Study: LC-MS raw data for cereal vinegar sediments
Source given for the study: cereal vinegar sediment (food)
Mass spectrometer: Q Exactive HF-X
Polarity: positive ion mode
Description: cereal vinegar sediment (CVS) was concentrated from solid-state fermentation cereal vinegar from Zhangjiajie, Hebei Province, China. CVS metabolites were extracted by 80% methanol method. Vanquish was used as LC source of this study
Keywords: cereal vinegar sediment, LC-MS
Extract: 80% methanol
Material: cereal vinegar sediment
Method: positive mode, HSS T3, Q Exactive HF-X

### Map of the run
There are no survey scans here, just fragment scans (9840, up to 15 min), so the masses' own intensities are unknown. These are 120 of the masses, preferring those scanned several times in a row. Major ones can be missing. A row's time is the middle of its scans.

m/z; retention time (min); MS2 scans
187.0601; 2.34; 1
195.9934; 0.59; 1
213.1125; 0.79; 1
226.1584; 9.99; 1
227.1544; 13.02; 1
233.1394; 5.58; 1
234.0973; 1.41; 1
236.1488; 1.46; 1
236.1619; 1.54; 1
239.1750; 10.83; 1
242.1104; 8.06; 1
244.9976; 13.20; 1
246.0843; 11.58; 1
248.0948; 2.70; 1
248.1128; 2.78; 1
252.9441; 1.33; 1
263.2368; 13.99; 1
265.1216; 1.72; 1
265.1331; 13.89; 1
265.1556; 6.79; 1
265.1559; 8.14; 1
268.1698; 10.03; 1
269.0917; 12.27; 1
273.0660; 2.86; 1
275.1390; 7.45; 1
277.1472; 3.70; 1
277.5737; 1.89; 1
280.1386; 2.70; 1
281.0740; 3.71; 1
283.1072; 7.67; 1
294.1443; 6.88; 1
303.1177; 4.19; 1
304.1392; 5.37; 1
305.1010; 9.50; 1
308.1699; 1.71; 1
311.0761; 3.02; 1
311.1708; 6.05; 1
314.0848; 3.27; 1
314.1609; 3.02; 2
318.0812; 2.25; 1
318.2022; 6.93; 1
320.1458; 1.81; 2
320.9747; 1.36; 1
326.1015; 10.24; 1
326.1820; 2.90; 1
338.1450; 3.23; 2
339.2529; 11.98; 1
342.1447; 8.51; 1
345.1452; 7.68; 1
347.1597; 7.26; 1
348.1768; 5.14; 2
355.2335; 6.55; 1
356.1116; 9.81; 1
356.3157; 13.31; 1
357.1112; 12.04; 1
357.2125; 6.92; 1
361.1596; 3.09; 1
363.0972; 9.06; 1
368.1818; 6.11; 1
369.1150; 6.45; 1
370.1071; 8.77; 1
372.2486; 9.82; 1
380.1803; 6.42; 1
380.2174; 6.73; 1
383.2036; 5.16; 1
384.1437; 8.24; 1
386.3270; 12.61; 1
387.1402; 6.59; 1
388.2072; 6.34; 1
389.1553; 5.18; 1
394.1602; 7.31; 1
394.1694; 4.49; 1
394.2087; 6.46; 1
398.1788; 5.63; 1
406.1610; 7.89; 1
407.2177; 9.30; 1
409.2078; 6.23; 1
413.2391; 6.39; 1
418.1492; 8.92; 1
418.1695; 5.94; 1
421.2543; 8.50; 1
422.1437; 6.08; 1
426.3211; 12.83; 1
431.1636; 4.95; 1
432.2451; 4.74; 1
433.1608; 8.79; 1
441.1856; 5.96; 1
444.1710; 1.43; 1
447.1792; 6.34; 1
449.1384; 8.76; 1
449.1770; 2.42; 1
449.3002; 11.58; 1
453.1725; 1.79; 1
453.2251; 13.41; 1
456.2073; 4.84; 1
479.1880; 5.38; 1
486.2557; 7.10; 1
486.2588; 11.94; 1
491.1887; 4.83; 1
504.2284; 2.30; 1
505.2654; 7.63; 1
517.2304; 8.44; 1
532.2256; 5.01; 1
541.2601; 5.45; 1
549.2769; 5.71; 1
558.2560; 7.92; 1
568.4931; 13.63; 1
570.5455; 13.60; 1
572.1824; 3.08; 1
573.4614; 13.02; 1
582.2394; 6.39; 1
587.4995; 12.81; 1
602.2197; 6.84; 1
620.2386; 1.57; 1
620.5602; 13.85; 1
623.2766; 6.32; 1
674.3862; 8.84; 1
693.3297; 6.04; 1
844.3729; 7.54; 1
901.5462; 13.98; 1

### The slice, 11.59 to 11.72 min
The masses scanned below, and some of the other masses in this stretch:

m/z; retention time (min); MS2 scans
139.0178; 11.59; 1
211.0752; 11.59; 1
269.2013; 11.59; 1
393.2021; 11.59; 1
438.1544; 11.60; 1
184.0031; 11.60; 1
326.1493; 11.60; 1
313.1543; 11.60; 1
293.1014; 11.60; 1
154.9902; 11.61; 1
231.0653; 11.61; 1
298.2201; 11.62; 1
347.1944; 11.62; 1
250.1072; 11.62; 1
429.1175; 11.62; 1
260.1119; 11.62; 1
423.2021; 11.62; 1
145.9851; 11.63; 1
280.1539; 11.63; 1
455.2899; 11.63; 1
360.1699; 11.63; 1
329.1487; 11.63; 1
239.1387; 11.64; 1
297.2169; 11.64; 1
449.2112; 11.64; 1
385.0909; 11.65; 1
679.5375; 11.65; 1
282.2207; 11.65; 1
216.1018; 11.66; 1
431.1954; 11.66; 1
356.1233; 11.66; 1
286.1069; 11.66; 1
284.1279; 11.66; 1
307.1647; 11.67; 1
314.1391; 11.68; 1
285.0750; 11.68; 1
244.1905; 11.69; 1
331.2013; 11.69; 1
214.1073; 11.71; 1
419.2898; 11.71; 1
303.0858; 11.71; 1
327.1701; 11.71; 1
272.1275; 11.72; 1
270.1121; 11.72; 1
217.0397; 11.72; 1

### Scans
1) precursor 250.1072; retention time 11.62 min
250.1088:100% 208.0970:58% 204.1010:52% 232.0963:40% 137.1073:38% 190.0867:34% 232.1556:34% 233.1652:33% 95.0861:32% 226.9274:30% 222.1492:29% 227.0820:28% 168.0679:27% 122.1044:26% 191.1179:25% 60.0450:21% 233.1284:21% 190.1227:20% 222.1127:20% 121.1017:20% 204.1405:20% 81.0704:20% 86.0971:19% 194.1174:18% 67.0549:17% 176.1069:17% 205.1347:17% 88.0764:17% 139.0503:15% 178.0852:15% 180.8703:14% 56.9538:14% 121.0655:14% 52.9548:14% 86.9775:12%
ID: Ion formula probably C13H16NO4+.

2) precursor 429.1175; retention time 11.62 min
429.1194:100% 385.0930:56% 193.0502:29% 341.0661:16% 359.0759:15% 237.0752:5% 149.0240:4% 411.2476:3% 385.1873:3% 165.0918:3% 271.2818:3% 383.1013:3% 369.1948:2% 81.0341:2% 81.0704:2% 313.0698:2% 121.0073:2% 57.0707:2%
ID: Likely formula C22H20O9 ([M+H]+, ion C22H21O9+). Likely class: Carboxylic acids and derivatives.
Annotated peaks:
429.1194 C22H21O9+ precursor
385.0930 C20H17O8+ (loss of C2H4O)
341.0661 C18H13O7+ (loss of C4H8O2)
193.0502 C10H9O4+
165.0918 C10H13O2+
149.0240 C8H5O3+
Possible structures for C22H20O9 [M+H]+ (probability):
O=C1OCCOCCOC(=O)c2cccc(c2)C(=O)OCCOC(=O)c2cccc1c2 27%
O=C1OCCOCCOC(=O)c2ccc(cc2)C(=O)OCCOC(=O)c2ccc1cc2 27%
other 46%

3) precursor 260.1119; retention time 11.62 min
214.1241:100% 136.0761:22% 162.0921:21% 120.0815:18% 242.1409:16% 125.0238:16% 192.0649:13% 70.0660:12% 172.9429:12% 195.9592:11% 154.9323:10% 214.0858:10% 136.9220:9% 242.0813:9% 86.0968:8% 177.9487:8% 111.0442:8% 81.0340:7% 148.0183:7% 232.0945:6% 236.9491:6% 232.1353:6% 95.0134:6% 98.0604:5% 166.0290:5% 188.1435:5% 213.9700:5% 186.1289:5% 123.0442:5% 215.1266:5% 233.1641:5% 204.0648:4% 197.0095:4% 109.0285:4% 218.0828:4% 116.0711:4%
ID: Low-mass fragments fit 136.0761 C8H10NO+, 125.0238 C6H5O3+, 123.0442 C7H7O2+, 120.0815 C8H10N+, 111.0442 C6H7O2+, 98.0604 C5H8NO+, 95.0134 C5H3O2+, 86.0968 C5H12N+, 81.0340 C5H5O+. Commonly read as 136.0761 (tyrosine immonium), 120.0815 (phenylalanine immonium), though other structures fit.

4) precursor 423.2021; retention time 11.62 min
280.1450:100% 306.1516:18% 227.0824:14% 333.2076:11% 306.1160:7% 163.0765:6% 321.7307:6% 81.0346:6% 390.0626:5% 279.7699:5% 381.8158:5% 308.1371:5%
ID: Likely Cc1nc(C(=O)NC(C(=O)N2CCCC2C(=O)O)C(C)C)cc2c1[nH]c1ccccc12 or a close isomer (C23H26N4O4, [M+H]+).
Annotated peaks:
280.1450 C17H18N3O+
227.0824 C13H11N2O2+
163.0765 C10H11O2+
81.0346 C5H5O+

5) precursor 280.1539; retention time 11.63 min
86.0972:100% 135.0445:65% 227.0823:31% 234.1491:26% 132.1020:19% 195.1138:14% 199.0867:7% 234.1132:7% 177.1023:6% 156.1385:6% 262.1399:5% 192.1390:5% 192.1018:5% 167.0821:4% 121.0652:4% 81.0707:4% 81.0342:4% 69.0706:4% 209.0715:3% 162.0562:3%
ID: Composition C15H22NO4+; not identified further.
Annotated peaks:
234.1491 C14H20NO2+ (loss of CH2O2)
234.1132 C13H16NO3+ (loss of C2H6O)
192.1390 C12H18NO+ (loss of C3H4O3)
192.1018 C11H14NO2+ (loss of C4H8O2)
156.1385 C9H18NO+
135.0445 C8H7O2+
132.1020 C6H14NO2+
121.0652 C8H9O+
86.0972 C5H12N+

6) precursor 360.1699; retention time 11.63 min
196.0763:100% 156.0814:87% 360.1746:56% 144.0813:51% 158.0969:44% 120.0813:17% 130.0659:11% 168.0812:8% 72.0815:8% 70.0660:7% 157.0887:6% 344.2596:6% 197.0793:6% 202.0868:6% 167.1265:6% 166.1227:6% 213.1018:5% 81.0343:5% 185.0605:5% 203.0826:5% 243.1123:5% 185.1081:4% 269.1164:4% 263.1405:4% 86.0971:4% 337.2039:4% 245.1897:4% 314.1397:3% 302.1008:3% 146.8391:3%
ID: Low-mass fragments fit 158.0969 C11H12N+, 156.0814 C11H10N+, 144.0813 C10H10N+, 130.0659 C9H8N+, 120.0813 C8H10N+, 81.0343 C5H5O+, 72.0815 C4H10N+. Commonly read as 120.0813 (phenylalanine immonium), though other structures fit. Tentative formulas, best first: C22H22N3O2+, score 0.09.

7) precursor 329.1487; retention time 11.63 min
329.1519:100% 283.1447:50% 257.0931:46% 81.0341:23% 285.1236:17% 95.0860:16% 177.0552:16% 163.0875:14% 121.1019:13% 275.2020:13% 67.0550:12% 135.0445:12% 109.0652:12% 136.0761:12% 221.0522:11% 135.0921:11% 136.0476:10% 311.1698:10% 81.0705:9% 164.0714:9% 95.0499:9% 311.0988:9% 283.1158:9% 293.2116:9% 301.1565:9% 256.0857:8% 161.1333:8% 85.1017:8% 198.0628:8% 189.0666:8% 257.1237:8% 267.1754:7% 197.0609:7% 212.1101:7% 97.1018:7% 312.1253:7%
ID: Losses from the precursor: CH2O2 to 283.1447. Tentative formulas, best first: C18H21N2O4+, score 0.79. If right, neutral C18H20N2O4, [M+H]+. Under C18H21N2O4+: assigned product ions: 312.1253 C18H18NO4+, 301.1565 C17H21N2O3+, 283.1447 C17H19N2O2+, 257.0931 C14H13N2O3+, 197.0609 C13H9O2+, 189.0666 C10H9N2O2+, 177.0552 C10H9O3+, 164.0714 C9H10NO2+, 163.0875 C9H11N2O+, 161.1333 C12H17+, 136.0761 C8H10NO+, 135.0921 C8H11N2+, 135.0445 C8H7O2+, 121.1019 C9H13+, 109.0652 C7H9O+, 97.1018 C7H13+, 95.0860 C7H11+, 95.0499 C6H7O+, 85.1017 C6H13+, 81.0705 C6H9+, 81.0341 C5H5O+, 67.0550 C5H7+.

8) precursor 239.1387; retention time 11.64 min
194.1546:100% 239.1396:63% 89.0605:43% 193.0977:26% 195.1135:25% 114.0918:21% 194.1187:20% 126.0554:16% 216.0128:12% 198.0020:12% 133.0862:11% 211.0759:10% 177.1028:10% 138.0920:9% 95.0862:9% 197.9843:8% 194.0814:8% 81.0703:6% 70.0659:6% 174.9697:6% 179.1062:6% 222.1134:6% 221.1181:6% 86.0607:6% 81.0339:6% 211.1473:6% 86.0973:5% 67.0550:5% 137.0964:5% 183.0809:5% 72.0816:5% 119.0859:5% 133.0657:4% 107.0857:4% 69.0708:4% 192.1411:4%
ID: Ion formula probably C12H19N2O3+.
Annotated peaks:
239.1396 C12H19N2O3+ precursor
222.1134 C12H16NO3+ (loss of NH3)
195.1135 C10H15N2O2+ (loss of C2H4O)
194.1187 C11H16NO2+ (loss of CH3NO)
194.0814 C10H12NO3+ (loss of C2H7N)
193.0977 C10H13N2O2+ (loss of C2H6O)
177.1028 C10H13N2O+ (loss of C2H6O2)
138.0920 C8H12NO+
137.0964 C9H13O+
133.0657 C9H9O+
126.0554 C6H8NO2+
119.0859 C9H11+
114.0918 C6H12NO+
107.0857 C8H11+
95.0862 C7H11+
86.0973 C5H12N+
86.0607 C4H8NO+
81.0703 C6H9+
81.0339 C5H5O+
72.0816 C4H10N+
70.0659 C4H8N+
69.0708 C5H9+
67.0550 C5H7+

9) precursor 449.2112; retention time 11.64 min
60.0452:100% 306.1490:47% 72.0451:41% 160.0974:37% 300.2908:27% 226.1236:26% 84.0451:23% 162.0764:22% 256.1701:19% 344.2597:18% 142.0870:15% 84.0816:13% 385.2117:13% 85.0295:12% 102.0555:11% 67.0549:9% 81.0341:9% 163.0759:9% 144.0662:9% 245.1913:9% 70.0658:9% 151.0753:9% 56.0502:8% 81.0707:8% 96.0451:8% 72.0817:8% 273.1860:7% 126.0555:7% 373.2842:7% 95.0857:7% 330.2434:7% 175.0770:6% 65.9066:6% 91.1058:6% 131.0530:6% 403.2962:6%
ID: Low-mass fragments fit 160.0974 C7H14NO3+, 144.0662 C6H10NO3+, 142.0870 C7H12NO2+, 126.0555 C6H8NO2+, 102.0555 C4H8NO2+, 96.0451 C5H6NO+, 95.0857 C7H11+, 84.0816 C5H10N+, 84.0451 C4H6NO+, 81.0707 C6H9+, 81.0341 C5H5O+, 72.0451 C3H6NO+, 70.0658 C4H8N+, 67.0549 C5H7+, 56.0502 C3H6N+. Commonly read as 84.0451 (glutamate or glutamine fragment), though other structures fit.

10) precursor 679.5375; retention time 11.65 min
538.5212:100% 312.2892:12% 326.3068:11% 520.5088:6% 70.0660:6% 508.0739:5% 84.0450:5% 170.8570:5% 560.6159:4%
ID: Losses from the precursor: C2H8NO4P to 538.5212. Low-mass fragments fit 84.0450 C4H6NO+, 70.0660 C4H8N+.

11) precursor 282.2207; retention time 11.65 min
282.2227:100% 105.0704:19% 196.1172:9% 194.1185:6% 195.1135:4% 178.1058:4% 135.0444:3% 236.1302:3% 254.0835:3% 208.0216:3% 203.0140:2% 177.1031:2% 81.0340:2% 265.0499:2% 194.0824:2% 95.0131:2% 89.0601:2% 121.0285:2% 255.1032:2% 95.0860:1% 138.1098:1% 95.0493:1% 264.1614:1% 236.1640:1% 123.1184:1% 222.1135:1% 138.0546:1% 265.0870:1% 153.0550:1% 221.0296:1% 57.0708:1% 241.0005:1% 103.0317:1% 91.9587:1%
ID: Low-mass fragments fit 105.0704 C8H9+, 95.0860 C7H11+, 81.0340 C5H5O+.

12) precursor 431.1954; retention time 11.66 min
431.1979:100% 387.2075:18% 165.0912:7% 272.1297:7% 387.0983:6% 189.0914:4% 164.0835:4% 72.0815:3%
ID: Losses from the precursor: CO2 to 387.2075. Low-mass fragments fit 72.0815 C4H10N+.

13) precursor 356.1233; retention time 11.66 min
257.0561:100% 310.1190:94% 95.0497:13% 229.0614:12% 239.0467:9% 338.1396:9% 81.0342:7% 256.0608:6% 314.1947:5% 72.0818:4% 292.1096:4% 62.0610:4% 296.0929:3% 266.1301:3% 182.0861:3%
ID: Losses from the precursor: CH2O2 to 310.1190. Low-mass fragments fit 95.0497 C6H7O+, 81.0342 C5H5O+. Tentative formulas, best first: C16H20F2N3O2S+, score 0.27.

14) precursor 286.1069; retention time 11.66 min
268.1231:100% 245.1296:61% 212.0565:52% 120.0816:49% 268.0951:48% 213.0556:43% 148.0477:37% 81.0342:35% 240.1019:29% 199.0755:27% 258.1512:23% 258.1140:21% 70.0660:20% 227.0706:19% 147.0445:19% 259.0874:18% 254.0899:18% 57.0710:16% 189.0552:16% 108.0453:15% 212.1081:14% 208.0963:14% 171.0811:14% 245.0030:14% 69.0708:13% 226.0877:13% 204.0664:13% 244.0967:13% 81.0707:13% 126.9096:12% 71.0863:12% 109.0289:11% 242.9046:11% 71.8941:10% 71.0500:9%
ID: Losses from the precursor: CO to 258.1140, CH2O2 to 240.1019, C2H4O2 to 226.0877, C2H2O3 to 212.1081. Low-mass fragments fit 120.0816 C8H10N+, 109.0289 C6H5O2+, 108.0453 C6H6NO+, 81.0707 C6H9+, 81.0342 C5H5O+, 71.0863 C5H11+, 71.0500 C4H7O+, 70.0660 C4H8N+. Commonly read as 120.0816 (phenylalanine immonium), 70.0660 (proline immonium), though other structures fit.

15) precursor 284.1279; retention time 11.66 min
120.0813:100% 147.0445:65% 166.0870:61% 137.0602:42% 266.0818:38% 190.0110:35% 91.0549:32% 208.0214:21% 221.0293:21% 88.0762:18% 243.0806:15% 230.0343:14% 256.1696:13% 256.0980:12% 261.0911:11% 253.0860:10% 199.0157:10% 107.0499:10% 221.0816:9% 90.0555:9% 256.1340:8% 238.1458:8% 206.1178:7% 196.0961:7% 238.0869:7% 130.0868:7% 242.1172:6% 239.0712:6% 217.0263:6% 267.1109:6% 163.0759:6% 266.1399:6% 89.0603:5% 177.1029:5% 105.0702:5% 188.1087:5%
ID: Likely formula C17H17NO3 ([M+H]+, ion C17H18NO3+).
Annotated peaks:
256.1340 C16H18NO2+ (loss of CO)
256.0980 C15H14NO3+ (loss of C2H4)
239.0712 C15H11O3+ (loss of C2H7N)
238.0869 C15H12NO2+ (loss of C2H6O)
188.1087 C12H14NO+ (loss of C5H4O2)
166.0870 C9H12NO2+
163.0759 C10H11O2+
147.0445 C9H7O2+
137.0602 C8H9O2+
130.0868 C6H12NO2+
120.0813 C8H10N+
107.0499 C7H7O+
105.0702 C8H9+
91.0549 C7H7+
90.0555 C3H8NO2+
88.0762 C4H10NO+

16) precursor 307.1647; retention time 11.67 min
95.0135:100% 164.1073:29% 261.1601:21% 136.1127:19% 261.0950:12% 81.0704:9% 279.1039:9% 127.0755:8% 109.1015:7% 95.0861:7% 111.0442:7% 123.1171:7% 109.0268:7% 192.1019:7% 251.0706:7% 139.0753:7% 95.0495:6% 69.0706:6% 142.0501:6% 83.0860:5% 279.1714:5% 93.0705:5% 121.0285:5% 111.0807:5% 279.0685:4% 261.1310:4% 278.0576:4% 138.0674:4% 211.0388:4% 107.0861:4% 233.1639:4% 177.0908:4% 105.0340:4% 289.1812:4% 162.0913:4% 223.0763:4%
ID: Losses from the precursor: CH2O2 to 261.1601. Tentative formulas, best first: C16H23N2O4+, score 0.81. If right, neutral C16H22N2O4, [M+H]+. Under C16H23N2O4+: peaks explained: 279.1714 C15H23N2O3+, 261.1601 C15H21N2O2+, 192.1019 C11H14NO2+, 164.1073 C10H14NO+, 142.0501 C6H8NO3+, 139.0753 C8H11O2+, 136.1127 C9H14N+, 127.0755 C7H11O2+, 123.1171 C9H15+, 121.0285 C7H5O2+, 111.0807 C7H11O+, 111.0442 C6H7O2+, 109.1015 C8H13+, 107.0861 C8H11+, 95.0861 C7H11+, 95.0495 C6H7O+, 95.0135 C5H3O2+, 93.0705 C7H9+, 83.0860 C6H11+, 81.0704 C6H9+, 69.0706 C5H9+.

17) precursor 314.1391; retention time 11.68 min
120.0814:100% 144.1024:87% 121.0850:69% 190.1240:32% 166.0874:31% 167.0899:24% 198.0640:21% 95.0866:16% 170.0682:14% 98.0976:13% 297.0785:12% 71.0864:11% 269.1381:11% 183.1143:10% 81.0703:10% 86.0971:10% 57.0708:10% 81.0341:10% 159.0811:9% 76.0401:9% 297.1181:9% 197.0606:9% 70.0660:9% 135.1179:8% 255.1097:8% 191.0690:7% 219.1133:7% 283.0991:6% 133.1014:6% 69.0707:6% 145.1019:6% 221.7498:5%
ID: Likely formula C18H19NO4 ([M+H]+, ion C18H20NO4+). A better scan would help confirm this.
Annotated peaks:
197.0606 C13H9O2+
190.1240 C12H16NO+
166.0874 C9H12NO2+
159.0811 C11H11O+
145.1019 C11H13+
144.1024 C7H14NO2+
135.1179 C10H15+
133.1014 C10H13+
120.0814 C8H10N+
98.0976 C6H12N+
95.0866 C7H11+
86.0971 C5H12N+
81.0703 C6H9+
81.0341 C5H5O+
76.0401 C2H6NO2+
71.0864 C5H11+
70.0660 C4H8N+
69.0707 C5H9+
57.0708 C4H9+
Possible structures for C18H19NO4 [M+H]+ (probability):
O=C(NC(Cc1ccccc1)C(=O)O)C(O)Cc1ccccc1 (in silico) 11%
O=C(O)C(Cc1ccccc1)NC1OC(=O)C2C3C=CC(C3)C12 4%
other 85%

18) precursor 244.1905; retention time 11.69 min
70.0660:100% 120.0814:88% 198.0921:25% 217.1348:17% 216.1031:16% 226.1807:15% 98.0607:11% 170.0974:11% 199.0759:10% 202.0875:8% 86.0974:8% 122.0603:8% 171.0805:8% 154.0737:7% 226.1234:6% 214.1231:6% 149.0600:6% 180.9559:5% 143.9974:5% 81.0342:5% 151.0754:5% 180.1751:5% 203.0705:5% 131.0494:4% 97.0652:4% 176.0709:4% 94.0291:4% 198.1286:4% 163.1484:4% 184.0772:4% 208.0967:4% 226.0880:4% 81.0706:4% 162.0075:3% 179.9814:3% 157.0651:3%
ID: Likely formula C13H25NO3 ([M+H]+, ion C13H26NO3+).
Annotated peaks:
226.1807 C13H24NO2+ (loss of H2O)
180.1751 C12H22N+ (loss of CH2O2 + H2O)
122.0603 C7H8NO+
120.0814 C8H10N+
98.0607 C5H8NO+
97.0652 C6H9O+
86.0974 C5H12N+
81.0342 C5H5O+
70.0660 C4H8N+

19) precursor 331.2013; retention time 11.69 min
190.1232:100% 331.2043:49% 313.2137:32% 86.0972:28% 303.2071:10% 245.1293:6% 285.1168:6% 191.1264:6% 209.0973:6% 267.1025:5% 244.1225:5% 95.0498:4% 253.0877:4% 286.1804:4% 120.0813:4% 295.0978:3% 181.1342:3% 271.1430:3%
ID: Losses from the precursor: CO to 303.2071. Low-mass fragments fit 86.0972 C5H12N+. Commonly read as 86.0972 (leucine or isoleucine immonium), though other structures fit.

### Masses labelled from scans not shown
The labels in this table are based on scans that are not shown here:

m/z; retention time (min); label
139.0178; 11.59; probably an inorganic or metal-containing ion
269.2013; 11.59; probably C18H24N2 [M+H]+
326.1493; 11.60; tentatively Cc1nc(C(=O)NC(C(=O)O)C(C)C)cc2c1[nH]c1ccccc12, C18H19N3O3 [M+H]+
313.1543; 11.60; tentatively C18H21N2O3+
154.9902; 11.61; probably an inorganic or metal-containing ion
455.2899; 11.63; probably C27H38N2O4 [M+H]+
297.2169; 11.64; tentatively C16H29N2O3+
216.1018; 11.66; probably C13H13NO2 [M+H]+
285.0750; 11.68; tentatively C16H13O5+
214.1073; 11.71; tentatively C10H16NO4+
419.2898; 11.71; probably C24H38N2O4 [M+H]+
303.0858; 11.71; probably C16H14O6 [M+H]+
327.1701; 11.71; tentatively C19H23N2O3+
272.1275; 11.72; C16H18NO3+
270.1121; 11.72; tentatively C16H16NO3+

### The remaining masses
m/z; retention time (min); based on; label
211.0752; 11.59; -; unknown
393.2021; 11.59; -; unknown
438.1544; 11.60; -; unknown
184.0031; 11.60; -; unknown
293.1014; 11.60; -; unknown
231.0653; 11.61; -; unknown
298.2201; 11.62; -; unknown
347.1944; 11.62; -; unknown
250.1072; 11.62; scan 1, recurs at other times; tentatively C13H16NO4+ (perhaps background, or a peak's tail)
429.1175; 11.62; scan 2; probably C22H20O9 [M+H]+
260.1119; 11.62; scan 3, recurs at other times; unknown (perhaps background, or a peak's tail)
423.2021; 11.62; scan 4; likely Cc1nc(C(=O)NC(C(=O)N2CCCC2C(=O)O)C(C)C)cc2c1[nH]c1ccccc12 or an isomer, C23H26N4O4 [M+H]+
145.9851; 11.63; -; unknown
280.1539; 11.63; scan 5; C15H22NO4+
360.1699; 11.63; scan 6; unknown
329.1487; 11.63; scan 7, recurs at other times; unknown (perhaps background, or a peak's tail)
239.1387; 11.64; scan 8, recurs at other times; tentatively C12H19N2O3+ (perhaps background, or a peak's tail)
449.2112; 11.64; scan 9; unknown
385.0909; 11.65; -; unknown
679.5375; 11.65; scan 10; unknown
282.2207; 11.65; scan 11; unknown
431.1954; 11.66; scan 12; unknown
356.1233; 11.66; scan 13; unknown
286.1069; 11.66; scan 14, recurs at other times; unknown (perhaps background, or a peak's tail)
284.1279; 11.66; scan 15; probably C17H17NO3 [M+H]+
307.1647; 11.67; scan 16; unknown
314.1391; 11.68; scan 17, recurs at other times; probably C18H19NO4 [M+H]+ (perhaps background, or a peak's tail)
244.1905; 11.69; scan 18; probably C13H25NO3 [M+H]+
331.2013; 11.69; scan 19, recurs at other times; unknown (perhaps background, or a peak's tail)
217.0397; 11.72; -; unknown